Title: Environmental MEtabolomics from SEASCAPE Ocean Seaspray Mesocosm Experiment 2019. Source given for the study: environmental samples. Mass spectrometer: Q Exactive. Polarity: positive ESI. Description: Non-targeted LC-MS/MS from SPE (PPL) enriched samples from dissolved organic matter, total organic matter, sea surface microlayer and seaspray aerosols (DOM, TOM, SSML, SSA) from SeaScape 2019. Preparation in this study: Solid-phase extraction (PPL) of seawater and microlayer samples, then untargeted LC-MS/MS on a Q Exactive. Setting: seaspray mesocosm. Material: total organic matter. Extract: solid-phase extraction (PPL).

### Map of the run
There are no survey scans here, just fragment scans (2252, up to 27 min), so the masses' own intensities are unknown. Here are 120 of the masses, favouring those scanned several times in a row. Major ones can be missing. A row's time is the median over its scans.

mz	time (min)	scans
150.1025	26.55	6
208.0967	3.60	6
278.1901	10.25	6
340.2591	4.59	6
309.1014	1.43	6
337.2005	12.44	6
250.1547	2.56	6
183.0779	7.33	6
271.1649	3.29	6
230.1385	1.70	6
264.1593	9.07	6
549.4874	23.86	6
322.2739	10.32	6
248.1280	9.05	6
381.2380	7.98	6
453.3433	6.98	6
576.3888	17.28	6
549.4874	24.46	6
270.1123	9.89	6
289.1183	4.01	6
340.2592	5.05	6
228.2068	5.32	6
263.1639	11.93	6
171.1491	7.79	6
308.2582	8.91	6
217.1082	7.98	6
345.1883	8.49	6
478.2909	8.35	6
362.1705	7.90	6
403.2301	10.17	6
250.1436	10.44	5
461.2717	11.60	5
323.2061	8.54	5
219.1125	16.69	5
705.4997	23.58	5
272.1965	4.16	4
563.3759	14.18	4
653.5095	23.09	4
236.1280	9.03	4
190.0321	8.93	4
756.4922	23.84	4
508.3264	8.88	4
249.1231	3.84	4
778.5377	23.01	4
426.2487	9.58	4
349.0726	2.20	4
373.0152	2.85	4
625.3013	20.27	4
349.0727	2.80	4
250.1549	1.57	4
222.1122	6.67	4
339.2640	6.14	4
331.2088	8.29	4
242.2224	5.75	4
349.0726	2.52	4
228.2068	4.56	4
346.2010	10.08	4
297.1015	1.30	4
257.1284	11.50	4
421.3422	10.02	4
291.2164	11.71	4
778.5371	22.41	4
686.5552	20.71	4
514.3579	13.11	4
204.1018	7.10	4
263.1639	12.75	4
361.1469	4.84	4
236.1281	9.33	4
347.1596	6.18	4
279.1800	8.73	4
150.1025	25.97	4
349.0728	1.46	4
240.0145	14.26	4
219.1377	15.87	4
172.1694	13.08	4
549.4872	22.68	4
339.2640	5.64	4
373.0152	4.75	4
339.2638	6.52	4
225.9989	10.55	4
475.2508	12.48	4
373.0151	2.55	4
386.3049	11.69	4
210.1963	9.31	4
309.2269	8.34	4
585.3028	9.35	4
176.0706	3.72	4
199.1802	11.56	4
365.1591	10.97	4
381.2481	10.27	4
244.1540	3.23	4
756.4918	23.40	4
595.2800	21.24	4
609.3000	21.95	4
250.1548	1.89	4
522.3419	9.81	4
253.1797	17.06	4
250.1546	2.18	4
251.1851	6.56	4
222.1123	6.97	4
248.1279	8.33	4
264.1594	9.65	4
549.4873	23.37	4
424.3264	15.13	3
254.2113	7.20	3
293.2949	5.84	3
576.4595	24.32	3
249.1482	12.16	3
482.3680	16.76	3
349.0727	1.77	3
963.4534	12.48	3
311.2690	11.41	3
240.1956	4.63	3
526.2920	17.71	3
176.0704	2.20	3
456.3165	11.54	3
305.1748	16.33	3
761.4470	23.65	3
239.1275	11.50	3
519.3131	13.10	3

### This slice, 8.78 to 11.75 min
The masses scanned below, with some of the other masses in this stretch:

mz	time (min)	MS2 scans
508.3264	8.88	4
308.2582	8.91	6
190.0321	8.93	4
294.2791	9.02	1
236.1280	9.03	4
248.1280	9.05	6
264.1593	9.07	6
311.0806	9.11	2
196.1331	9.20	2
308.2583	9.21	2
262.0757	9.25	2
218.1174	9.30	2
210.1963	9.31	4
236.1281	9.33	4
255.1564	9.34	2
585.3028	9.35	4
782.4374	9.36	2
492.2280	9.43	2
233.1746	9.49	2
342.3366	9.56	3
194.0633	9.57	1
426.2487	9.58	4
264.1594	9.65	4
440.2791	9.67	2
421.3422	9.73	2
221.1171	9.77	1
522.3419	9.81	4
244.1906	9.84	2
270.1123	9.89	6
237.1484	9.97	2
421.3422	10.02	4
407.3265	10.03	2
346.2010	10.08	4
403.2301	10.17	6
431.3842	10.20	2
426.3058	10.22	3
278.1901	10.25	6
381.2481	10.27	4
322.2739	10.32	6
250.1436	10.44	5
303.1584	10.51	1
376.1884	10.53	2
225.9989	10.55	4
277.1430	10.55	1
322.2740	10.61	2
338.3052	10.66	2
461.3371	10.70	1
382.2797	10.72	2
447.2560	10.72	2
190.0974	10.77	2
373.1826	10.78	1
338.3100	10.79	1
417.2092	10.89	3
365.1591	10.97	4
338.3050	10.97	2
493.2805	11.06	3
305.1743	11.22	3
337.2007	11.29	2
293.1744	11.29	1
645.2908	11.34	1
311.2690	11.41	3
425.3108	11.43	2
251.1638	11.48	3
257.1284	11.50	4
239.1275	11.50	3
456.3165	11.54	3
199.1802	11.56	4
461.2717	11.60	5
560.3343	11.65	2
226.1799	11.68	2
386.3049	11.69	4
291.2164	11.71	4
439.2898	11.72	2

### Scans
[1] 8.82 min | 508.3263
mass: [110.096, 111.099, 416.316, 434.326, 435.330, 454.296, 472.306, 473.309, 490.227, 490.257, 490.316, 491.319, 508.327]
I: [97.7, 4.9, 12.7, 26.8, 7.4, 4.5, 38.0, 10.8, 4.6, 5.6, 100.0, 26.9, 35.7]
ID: The ion is C28H46NO7+. (p = 0.99).
Annotated peaks: m/z 110.096 C7H12N+; m/z 416.316 C26H42NO3+ loss of C2H4O4; m/z 434.326 C26H44NO4+ loss of C2H2O3; m/z 454.296 C28H40NO4+ loss of 3 H2O; m/z 472.306 C28H42NO5+ loss of 2 H2O; m/z 490.316 C28H44NO6+ loss of H2O; m/z 508.327 C28H46NO7+ (precursor)

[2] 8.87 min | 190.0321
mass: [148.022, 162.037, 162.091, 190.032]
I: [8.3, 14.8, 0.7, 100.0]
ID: The ion is C10H8NOS+. (p = 0.99).
Annotated peaks: m/z 148.022 C8H6NS+ loss of C2H2O; m/z 162.037 C9H8NS+ loss of CO; m/z 190.032 C10H8NOS+ (precursor)
Ranked candidates for C10H9NO2S [M+H-H2O]+: 3-(1,3-benzothiazol-2-yl)propanoic acid, O=C(O)CCc1nc2ccccc2s1 30%; none of these 70%

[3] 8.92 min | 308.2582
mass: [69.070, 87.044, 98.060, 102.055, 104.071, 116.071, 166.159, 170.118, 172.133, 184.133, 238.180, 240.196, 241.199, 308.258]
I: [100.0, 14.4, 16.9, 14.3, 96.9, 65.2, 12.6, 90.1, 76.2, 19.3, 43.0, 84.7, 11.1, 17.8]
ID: The ion is C19H34NO2+. (p = 1.00).
Annotated peaks: m/z 69.070 C5H9+; m/z 87.044 C4H7O2+; m/z 98.060 C5H8NO+; m/z 102.055 C4H8NO2+; m/z 104.071 C4H10NO2+; m/z 116.071 C5H10NO2+; m/z 166.159 C11H20N+; m/z 170.118 C9H16NO2+; m/z 172.133 C9H18NO2+; m/z 184.133 C10H18NO2+; m/z 238.180 C14H24NO2+ loss of C5H10; m/z 240.196 C14H26NO2+ loss of C5H8; m/z 308.258 C19H34NO2+ (precursor)

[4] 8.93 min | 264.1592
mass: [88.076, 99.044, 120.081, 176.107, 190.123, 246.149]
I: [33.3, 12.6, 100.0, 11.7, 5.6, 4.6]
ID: The ion is C15H22NO3+. (p = 1.00).
Annotated peaks: m/z 88.076 C4H10NO+; m/z 99.044 C5H7O2+; m/z 120.081 C8H10N+; m/z 176.107 C11H14NO+ loss of C4H8O2; m/z 190.123 C12H16NO+ loss of C3H6O2; m/z 246.149 C15H20NO2+ loss of H2O

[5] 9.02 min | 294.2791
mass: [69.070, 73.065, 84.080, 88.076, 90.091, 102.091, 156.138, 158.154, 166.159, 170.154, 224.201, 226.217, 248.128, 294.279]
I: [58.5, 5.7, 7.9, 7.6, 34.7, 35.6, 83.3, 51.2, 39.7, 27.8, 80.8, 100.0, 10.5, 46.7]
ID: The ion is C19H36NO+. (p = 0.96).
Annotated peaks: m/z 69.070 C5H9+; m/z 73.065 C4H9O+; m/z 84.080 C5H10N+; m/z 88.076 C4H10NO+; m/z 90.091 C4H12NO+; m/z 102.091 C5H12NO+; m/z 156.138 C9H18NO+; m/z 158.154 C9H20NO+; m/z 166.159 C11H20N+; m/z 170.154 C10H20NO+; m/z 224.201 C14H26NO+ loss of C5H10; m/z 226.217 C14H28NO+ loss of C5H8; m/z 294.279 C19H36NO+ (precursor)

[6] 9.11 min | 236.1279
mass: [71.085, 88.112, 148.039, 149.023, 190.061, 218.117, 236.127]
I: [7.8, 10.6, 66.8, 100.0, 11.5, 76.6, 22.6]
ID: C13H18NO3+; most likely C13H17NO3 as [M+H]+. No structure assigned. (p = 1.00). Likely class: Benzene and substituted derivatives.
Annotated peaks: m/z 71.085 C5H11+; m/z 88.112 C5H14N+; m/z 148.039 C8H6NO2+ loss of C5H12O; m/z 149.023 C8H5O3+ loss of C5H13N; m/z 218.117 C13H16NO2+ loss of H2O; m/z 236.127 C13H18NO3+ (precursor)
Ranked candidates for C13H17NO3 [M+H]+: 2-(2-methylbutylcarbamoyl)benzoic acid, CCC(C)CNC(=O)c1ccccc1C(=O)O 20%; 2-(3-methylbutylcarbamoyl)benzoic acid, CC(C)CCNC(=O)c1ccccc1C(=O)O 5%; none of these 75%

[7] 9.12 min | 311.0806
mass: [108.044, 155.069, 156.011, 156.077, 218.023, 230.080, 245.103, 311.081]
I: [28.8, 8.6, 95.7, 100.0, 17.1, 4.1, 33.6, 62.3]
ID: Putatively Sulfadimethoxine (C12H14N4O4S, [M+H]+): COc1cc(NS(=O)(=O)c2ccc(N)cc2)nc(OC)n1 Isomers are not excluded.
Annotated peaks: m/z 108.044 C6H6NO+; m/z 156.011 C6H6NO2S+ from *S(=O)(=O)c1ccc(N)cc1; m/z 156.077 C6H10N3O2+ from *Nc1cc(OC)nc(OC)n1; m/z 218.023 C6H8N3O4S+ from *S(=O)(=O)Nc1cc(OC)nc(OC)n1; m/z 245.103 C12H13N4O2+ loss of H2O2S; m/z 311.081 C12H15N4O4S+ (precursor)

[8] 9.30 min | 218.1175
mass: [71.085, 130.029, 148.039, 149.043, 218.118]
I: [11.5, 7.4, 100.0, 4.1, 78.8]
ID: The ion is C13H16NO2+. (p = 1.00).
Annotated peaks: m/z 71.085 C5H11+; m/z 148.039 C8H6NO2+ loss of C5H10; m/z 218.118 C13H16NO2+ (precursor)
Ranked candidates: 2-pentylisoindole-1,3-dione, CCCCCN1C(=O)c2ccccc2C1=O as [M+H]+ 17%; 2-(2,2-dimethylpropyl)isoindole-1,3-dione, CC(C)(C)CN1C(=O)c2ccccc2C1=O as [M+H]+ 5%; 2-[(2S)-2-methylbutyl]isoindole-1,3-dione, CCC(C)CN1C(=O)c2ccccc2C1=O as [M+H]+ 5%; 2-(3-methylbutyl)isoindole-1,3-dione, CC(C)CCN1C(=O)c2ccccc2C1=O as [M+H]+ 5%; 2-(3-methylbutylcarbamoyl)benzoic acid, CC(C)CCNC(=O)c1ccccc1C(=O)O as [M+H-H2O]+ 3%; none of these 65%

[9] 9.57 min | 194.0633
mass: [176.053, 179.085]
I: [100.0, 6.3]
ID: Tentative composition C10H12NOS+. (p = 0.71).
Annotated peaks: m/z 176.053 C10H10NS+ loss of H2O

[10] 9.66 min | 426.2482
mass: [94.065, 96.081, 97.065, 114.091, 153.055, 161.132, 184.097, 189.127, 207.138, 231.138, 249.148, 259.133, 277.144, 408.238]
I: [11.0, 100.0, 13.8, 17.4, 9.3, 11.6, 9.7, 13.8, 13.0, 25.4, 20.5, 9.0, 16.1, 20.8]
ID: The ion is C22H36NO7+. (p = 0.93).
Annotated peaks: m/z 94.065 C6H8N+; m/z 96.081 C6H10N+; m/z 97.065 C6H9O+; m/z 114.091 C6H12NO+; m/z 153.055 C8H9O3+; m/z 161.132 C12H17+; m/z 184.097 C9H14NO3+; m/z 189.127 C13H17O+; m/z 207.138 C13H19O2+; m/z 231.138 C15H19O2+; m/z 249.148 C15H21O3+; m/z 277.144 C16H21O4+; m/z 408.238 C22H34NO6+ loss of H2O

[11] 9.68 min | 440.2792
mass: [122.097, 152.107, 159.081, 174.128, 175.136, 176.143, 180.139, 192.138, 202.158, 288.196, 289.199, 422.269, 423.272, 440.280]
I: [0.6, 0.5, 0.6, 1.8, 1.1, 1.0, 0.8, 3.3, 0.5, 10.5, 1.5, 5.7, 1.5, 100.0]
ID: The ion is C27H38NO4+. (p = 0.93).
Annotated peaks: m/z 122.097 C8H12N+; m/z 152.107 C9H14NO+; m/z 159.081 C11H11O+; m/z 174.128 C12H16N+; m/z 175.136 C12H17N+•; m/z 176.143 C12H18N+; m/z 180.139 C11H18NO+; m/z 192.138 C12H18NO+; m/z 202.158 C14H20N+; m/z 288.196 C18H26NO2+; m/z 422.269 C27H36NO3+ loss of H2O; m/z 440.280 C27H38NO4+ (precursor)

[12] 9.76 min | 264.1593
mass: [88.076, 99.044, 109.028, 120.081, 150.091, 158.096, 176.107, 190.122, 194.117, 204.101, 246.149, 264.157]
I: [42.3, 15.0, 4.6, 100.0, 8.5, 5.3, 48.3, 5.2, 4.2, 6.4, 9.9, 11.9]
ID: The ion is C15H22NO3+. (p = 1.00).
Annotated peaks: m/z 88.076 C4H10NO+; m/z 99.044 C5H7O2+; m/z 109.028 C6H5O2+; m/z 120.081 C8H10N+; m/z 150.091 C9H12NO+; m/z 158.096 C11H12N+; m/z 176.107 C11H14NO+ loss of C4H8O2; m/z 190.122 C12H16NO+ loss of C3H6O2; m/z 194.117 C11H16NO2+ loss of C4H6O; m/z 204.101 C12H14NO2+ loss of C3H8O; m/z 246.149 C15H20NO2+ loss of H2O; m/z 264.157 C15H22NO3+ (precursor)

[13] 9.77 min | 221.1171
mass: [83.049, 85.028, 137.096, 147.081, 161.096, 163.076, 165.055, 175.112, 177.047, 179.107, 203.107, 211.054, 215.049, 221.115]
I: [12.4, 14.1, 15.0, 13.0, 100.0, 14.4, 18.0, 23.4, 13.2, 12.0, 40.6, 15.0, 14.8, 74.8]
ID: The ion is C13H17O3+. (p = 1.00).
Annotated peaks: m/z 83.049 C5H7O+; m/z 85.028 C4H5O2+; m/z 137.096 C9H13O+ loss of C4H4O2; m/z 147.081 C10H11O+ loss of C3H6O2; m/z 161.096 C11H13O+ loss of C2H4O2; m/z 163.076 C10H11O2+ loss of C3H6O; m/z 165.055 C9H9O3+ loss of C4H8; m/z 175.112 C12H15O+ loss of CH2O2; m/z 179.107 C11H15O2+ loss of C2H2O; m/z 203.107 C13H15O2+ loss of H2O; m/z 221.115 C13H17O3+ (precursor)

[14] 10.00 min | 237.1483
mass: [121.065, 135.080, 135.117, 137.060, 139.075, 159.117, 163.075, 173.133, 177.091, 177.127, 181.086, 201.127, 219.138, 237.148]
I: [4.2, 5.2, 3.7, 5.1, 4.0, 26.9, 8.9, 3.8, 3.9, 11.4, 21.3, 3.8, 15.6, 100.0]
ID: C14H21O3+; most likely C14H20O3 as [M+H]+. No structure assigned. (p = 0.90).
Annotated peaks: m/z 121.065 C8H9O+; m/z 135.080 C9H11O+; m/z 135.117 C10H15+; m/z 137.060 C8H9O2+; m/z 139.075 C8H11O2+ loss of C6H10O; m/z 159.117 C12H15+ loss of C2H6O3; m/z 163.075 C10H11O2+ loss of C4H10O; m/z 173.133 C13H17+ loss of CH2O2 + H2O; m/z 177.091 C11H13O2+ loss of C3H8O; m/z 177.127 C12H17O+ loss of C2H4O2; m/z 181.086 C10H13O3+ loss of C4H8; m/z 201.127 C14H17O+ loss of 2 H2O; m/z 219.138 C14H19O2+ loss of H2O; m/z 237.148 C14H21O3+ (precursor)

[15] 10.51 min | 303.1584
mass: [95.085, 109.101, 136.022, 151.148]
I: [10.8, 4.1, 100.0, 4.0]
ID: Tentative composition C18H23O4+. This ion alone may not settle the call. Much of the strong signal is not assigned to this ion.

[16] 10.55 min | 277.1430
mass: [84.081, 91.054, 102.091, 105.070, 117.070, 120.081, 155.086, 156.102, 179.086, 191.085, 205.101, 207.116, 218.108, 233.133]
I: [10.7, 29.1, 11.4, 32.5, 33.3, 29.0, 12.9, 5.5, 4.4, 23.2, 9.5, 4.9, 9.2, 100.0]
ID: Fragments with one fitting formula: 156.102 C8H14NO2+, 155.086 C12H11+, 120.081 C8H10N+, 117.070 C9H9+, 105.070 C8H9+, 102.091 C5H12NO+, 91.054 C7H7+, 84.081 C5H10N+. Possible markers: 120.081 (phenylalanine immonium), 91.054 (benzyl or tropylium).

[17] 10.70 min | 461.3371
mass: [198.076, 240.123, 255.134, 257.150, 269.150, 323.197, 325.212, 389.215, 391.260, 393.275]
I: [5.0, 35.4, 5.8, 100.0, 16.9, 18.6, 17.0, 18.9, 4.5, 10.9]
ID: Losses from the precursor: C5H8 to 393.275. Formula candidates: C27H45N2O4+ 0.90. Top candidate: [M+H]+ of C27H44N2O4. Under C27H45N2O4+: peaks explained: 393.275 C22H37N2O4+, 391.260 C22H35N2O4+, 325.212 C17H29N2O4+, 323.197 C17H27N2O4+, 269.150 C13H21N2O4+, 257.150 C12H21N2O4+, 255.134 C12H19N2O4+, 240.123 C12H18NO4+, 198.076 C9H12NO4+.

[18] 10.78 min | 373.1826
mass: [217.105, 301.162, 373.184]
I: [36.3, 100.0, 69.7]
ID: Tentative composition C16H30NaO8+. (p = 0.57).
Annotated peaks: m/z 217.105 C8H18NaO5+; m/z 301.162 C13H26NaO6+ loss of C3H4O2; m/z 373.184 C16H30NaO8+ (precursor)

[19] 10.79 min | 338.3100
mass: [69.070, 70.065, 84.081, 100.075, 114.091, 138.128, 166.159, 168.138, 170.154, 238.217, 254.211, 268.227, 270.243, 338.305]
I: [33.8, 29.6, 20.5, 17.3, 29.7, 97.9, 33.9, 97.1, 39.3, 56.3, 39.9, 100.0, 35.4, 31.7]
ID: Fragments with one fitting formula: 138.128 C9H16N+, 114.091 C6H12NO+, 100.075 C5H10NO+, 84.081 C5H10N+, 70.065 C4H8N+, 69.070 C5H9+. Possible markers: 84.081 (lysine or pipecolate immonium), 70.065 (proline immonium).

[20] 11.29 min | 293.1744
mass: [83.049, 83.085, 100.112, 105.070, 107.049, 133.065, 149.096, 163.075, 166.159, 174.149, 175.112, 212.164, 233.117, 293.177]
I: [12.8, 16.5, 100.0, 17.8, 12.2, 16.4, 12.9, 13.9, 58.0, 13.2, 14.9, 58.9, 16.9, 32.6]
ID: Tentative composition C17H25O4+.

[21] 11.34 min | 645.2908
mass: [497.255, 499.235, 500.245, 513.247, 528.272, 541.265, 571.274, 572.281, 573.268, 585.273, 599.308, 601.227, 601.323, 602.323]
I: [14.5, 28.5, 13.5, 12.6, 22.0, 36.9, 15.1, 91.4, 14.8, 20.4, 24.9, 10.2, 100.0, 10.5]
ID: The ion is C35H41N4O8+. A better scan would help confirm this.

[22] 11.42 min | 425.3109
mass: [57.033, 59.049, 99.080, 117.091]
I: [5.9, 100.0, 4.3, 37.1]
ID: [M+H]+ of PPG (7) (C21H44O8); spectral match. CC(O)COC(C)COC(C)COC(C)COC(C)COC(C)COC(C)CO.
Annotated peaks: m/z 57.033 C3H5O+; m/z 59.049 C3H7O+; m/z 99.080 C6H11O+; m/z 117.091 C6H13O2+

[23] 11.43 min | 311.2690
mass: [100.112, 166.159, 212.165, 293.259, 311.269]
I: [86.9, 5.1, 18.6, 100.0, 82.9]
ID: Tentatively 1,8-diazacycloicosane-9,20-dione, O=C1CCCCCCCCCCC(=O)NCCCCCCN1 (C18H34N2O2, [M+H]+). (p = 0.52).
Annotated peaks: m/z 100.112 C6H14N+; m/z 166.159 C11H20N+; m/z 212.165 C12H22NO2+ loss of C6H13N; m/z 293.259 C18H33N2O+ loss of H2O; m/z 311.269 C18H35N2O2+ (precursor)
Ranked candidates for C18H34N2O2 [M+H]+: 1,8-diazacycloicosane-9,20-dione, O=C1CCCCCCCCCCC(=O)NCCCCCCN1 52%; none of these 48%

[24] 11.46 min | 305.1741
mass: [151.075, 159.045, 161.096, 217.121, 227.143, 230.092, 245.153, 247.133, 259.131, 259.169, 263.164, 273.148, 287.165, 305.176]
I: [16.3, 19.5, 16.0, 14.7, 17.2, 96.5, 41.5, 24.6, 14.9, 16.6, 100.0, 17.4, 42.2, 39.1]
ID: C18H25O4+; most likely C18H24O4 as [M+H]+. No structure assigned. (p = 0.73).
Annotated peaks: m/z 151.075 C9H11O2+; m/z 159.045 C10H7O2+; m/z 161.096 C11H13O+; m/z 227.143 C16H19O+ loss of C2H6O3; m/z 245.153 C16H21O2+ loss of C2H4O2; m/z 247.133 C15H19O3+ loss of C3H6O; m/z 259.169 C17H23O2+ loss of CH2O2; m/z 263.164 C16H23O3+ loss of C2H2O; m/z 273.148 C17H21O3+ loss of CH4O; m/z 287.165 C18H23O3+ loss of H2O; m/z 305.176 C18H25O4+ (precursor)

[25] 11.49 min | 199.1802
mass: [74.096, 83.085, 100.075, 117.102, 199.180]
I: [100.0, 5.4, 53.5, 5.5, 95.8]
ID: C11H23N2O+; most likely C11H22N2O as [M+H]+. No structure assigned. (p = 0.95).
Annotated peaks: m/z 74.096 C4H12N+; m/z 83.085 C6H11+; m/z 100.075 C5H10NO+ loss of C6H13N; m/z 117.102 C5H13N2O+ loss of C6H10; m/z 199.180 C11H23N2O+ (precursor)
Ranked candidates for C11H22N2O [M+H]+: 3-cyclohexyl-1,1-diethylurea, CCN(CC)C(=O)NC1CCCCC1 20%; none of these 80%

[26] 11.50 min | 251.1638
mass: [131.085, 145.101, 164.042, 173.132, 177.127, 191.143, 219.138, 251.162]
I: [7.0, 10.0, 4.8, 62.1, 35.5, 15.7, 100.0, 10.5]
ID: The ion is C15H23O3+. (p = 1.00).
Annotated peaks: m/z 131.085 C10H11+; m/z 145.101 C11H13+; m/z 173.132 C13H17+ loss of C2H6O3; m/z 177.127 C12H17O+ loss of C3H6O2; m/z 191.143 C13H19O+ loss of C2H4O2; m/z 219.138 C14H19O2+ loss of CH4O; m/z 251.162 C15H23O3+ (precursor)

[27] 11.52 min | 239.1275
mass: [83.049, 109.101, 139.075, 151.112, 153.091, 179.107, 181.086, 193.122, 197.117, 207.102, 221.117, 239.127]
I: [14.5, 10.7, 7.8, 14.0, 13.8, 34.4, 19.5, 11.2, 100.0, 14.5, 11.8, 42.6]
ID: C13H19O4+; most likely C13H18O4 as [M+H]+. No structure assigned. (p = 0.93).
Annotated peaks: m/z 83.049 C5H7O+; m/z 109.101 C8H13+; m/z 139.075 C8H11O2+; m/z 151.112 C10H15O+ loss of C3H4O3; m/z 153.091 C9H13O2+ loss of C4H6O2; m/z 179.107 C11H15O2+ loss of C2H4O2; m/z 181.086 C10H13O3+ loss of C3H6O; m/z 193.122 C12H17O2+ loss of CH2O2; m/z 197.117 C11H17O3+ loss of C2H2O; m/z 207.102 C12H15O3+ loss of CH4O; m/z 221.117 C13H17O3+ loss of H2O; m/z 239.127 C13H19O4+ (precursor)

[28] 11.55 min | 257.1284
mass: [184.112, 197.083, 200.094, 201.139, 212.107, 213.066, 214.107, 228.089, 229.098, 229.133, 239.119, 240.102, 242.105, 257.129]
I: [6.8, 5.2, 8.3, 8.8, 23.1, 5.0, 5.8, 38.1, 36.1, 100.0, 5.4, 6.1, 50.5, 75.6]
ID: The ion is C15H17N2O2+. (p = 1.00).
Annotated peaks: m/z 184.112 C13H14N+ loss of C2H3NO2; m/z 201.139 C13H17N2+ loss of C2O2; m/z 212.107 C14H14NO+ loss of CH3NO; m/z 213.066 C12H9N2O2+ loss of C3H8; m/z 228.089 C13H12N2O2+•; m/z 229.133 C14H17N2O+ loss of CO; m/z 240.102 C15H14NO2+ loss of NH3; m/z 242.105 C14H14N2O2+•; m/z 257.129 C15H17N2O2+ (precursor)

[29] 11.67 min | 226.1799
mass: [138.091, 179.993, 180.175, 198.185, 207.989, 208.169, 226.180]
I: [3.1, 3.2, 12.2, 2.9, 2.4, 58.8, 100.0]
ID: C13H24NO2+; most likely C13H23NO2 as [M+H]+. No structure assigned. (p = 0.86).
Annotated peaks: m/z 138.091 C8H12NO+ loss of C5H12O; m/z 180.175 C12H22N+ loss of CH2O2; m/z 198.185 C12H24NO+ loss of CO; m/z 208.169 C13H22NO+ loss of H2O; m/z 226.180 C13H24NO2+ (precursor)

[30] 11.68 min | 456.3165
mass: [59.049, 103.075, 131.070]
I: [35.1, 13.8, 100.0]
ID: C21H46NO9+; most likely C21H42O9 as [M+NH4]+. No structure assigned. (p = 0.97).
Annotated peaks: m/z 59.049 C3H7O+; m/z 103.075 C5H11O2+; m/z 131.070 C6H11O3+
Ranked candidates for C21H42O9 [M+NH4]+: CC(O)COC(C)COC(C)COC(C)COC(C)COC(C)COC(C)C(=O)O (in silico) 15%; CC(O)COC(C)COC(C)COC(C)COC(C)COC(C)COCCC(=O)O 5%; none of these 80%

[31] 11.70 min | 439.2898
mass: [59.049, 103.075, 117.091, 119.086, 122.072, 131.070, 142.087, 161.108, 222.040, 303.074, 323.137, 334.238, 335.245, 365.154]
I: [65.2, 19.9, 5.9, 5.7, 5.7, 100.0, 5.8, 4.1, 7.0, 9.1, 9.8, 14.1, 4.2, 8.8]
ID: C21H43O9+; most likely C21H42O9 as [M+H]+. No structure assigned. (p = 0.92).
Annotated peaks: m/z 59.049 C3H7O+; m/z 103.075 C5H11O2+; m/z 117.091 C6H13O2+; m/z 119.086 C9H11+; m/z 131.070 C6H11O3+
Ranked candidates for C21H42O9 [M+H]+: CC(O)COC(C)COC(C)COC(C)COC(C)COC(C)COC(C)C(=O)O (in silico) 17%; CC(O)COC(C)COC(C)COC(C)COC(C)COC(C)COCCC(=O)O 8%; none of these 75%

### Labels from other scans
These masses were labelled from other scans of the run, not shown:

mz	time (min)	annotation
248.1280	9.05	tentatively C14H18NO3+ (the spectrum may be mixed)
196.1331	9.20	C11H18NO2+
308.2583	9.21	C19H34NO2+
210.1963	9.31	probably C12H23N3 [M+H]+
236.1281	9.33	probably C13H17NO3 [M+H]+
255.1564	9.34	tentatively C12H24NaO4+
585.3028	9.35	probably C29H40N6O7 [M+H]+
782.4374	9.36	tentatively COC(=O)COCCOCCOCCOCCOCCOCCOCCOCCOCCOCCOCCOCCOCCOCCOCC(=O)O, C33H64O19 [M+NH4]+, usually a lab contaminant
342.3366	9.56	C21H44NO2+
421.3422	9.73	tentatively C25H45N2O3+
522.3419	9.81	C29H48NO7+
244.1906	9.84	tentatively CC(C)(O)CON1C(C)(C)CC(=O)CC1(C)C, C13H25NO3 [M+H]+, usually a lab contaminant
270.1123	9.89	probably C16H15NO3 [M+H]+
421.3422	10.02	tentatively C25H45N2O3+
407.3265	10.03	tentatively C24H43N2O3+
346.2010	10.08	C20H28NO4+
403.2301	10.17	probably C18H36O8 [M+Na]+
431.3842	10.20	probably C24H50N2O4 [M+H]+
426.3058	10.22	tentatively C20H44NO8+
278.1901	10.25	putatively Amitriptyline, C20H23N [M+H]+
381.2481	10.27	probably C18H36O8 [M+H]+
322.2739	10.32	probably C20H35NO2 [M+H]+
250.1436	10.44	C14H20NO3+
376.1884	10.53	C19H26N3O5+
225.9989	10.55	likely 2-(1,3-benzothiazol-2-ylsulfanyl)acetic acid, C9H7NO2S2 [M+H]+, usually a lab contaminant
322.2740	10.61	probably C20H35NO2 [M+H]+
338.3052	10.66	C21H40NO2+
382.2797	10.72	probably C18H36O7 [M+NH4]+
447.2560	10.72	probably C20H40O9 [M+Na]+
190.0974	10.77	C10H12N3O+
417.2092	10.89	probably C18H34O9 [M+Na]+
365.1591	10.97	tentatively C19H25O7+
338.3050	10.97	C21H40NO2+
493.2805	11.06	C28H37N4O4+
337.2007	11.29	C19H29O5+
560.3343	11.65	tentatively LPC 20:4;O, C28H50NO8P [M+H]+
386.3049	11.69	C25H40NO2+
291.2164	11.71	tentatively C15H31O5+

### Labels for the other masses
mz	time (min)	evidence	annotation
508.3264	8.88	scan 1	C28H46NO7+
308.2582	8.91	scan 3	C19H34NO2+
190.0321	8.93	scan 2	C10H8NOS+
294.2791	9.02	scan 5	C19H36NO+
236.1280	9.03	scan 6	probably C13H17NO3 [M+H]+
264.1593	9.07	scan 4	C15H22NO3+
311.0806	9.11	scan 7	putatively Sulfadimethoxine, C12H14N4O4S [M+H]+, often an added standard
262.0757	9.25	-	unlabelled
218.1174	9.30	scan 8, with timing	probably [M+H-H2O]+ of the molecule that gives 236.1281 (C13H17NO3)
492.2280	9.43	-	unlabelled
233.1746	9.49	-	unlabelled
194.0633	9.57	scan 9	tentatively C10H12NOS+
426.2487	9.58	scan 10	C22H36NO7+
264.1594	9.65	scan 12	C15H22NO3+
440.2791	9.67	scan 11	C27H38NO4+
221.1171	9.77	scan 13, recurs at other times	C13H17O3+ (perhaps background, or a peak's tail)
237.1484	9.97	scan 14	probably C14H20O3 [M+H]+
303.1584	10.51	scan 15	tentatively C18H23O4+ (the spectrum may be mixed)
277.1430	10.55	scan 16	unlabelled
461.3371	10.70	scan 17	unlabelled
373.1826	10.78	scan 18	tentatively C16H30NaO8+
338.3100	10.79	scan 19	unlabelled
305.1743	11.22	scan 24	probably C18H24O4 [M+H]+
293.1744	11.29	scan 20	tentatively C17H25O4+
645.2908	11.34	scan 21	probably C35H41N4O8+
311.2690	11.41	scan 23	tentatively 1,8-diazacycloicosane-9,20-dione, C18H34N2O2 [M+H]+, usually a lab contaminant
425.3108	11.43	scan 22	putatively PPG (7), C21H44O8 [M+H]+, usually a lab contaminant
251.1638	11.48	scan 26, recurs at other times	C15H23O3+ (perhaps background, or a peak's tail)
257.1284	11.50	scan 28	C15H17N2O2+
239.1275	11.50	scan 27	probably C13H18O4 [M+H]+
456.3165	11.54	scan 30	probably C21H42O9 [M+NH4]+
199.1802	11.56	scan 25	probably C11H22N2O [M+H]+
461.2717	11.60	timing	probably [M+Na]+ of the molecule that gives 456.3165 (C21H42O9)
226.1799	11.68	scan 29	probably C13H23NO2 [M+H]+
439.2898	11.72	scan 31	probably C21H42O9 [M+H]+

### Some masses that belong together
- At 9.33 min, 2 masses probably come from one molecule, C13H17NO3: 236.1281 [M+H]+ and 218.1174 [M+H-H2O]+.
- At 11.54 min, 2 masses probably come from one molecule, C21H42O9: 456.3165 [M+NH4]+ and 461.2717 [M+Na]+.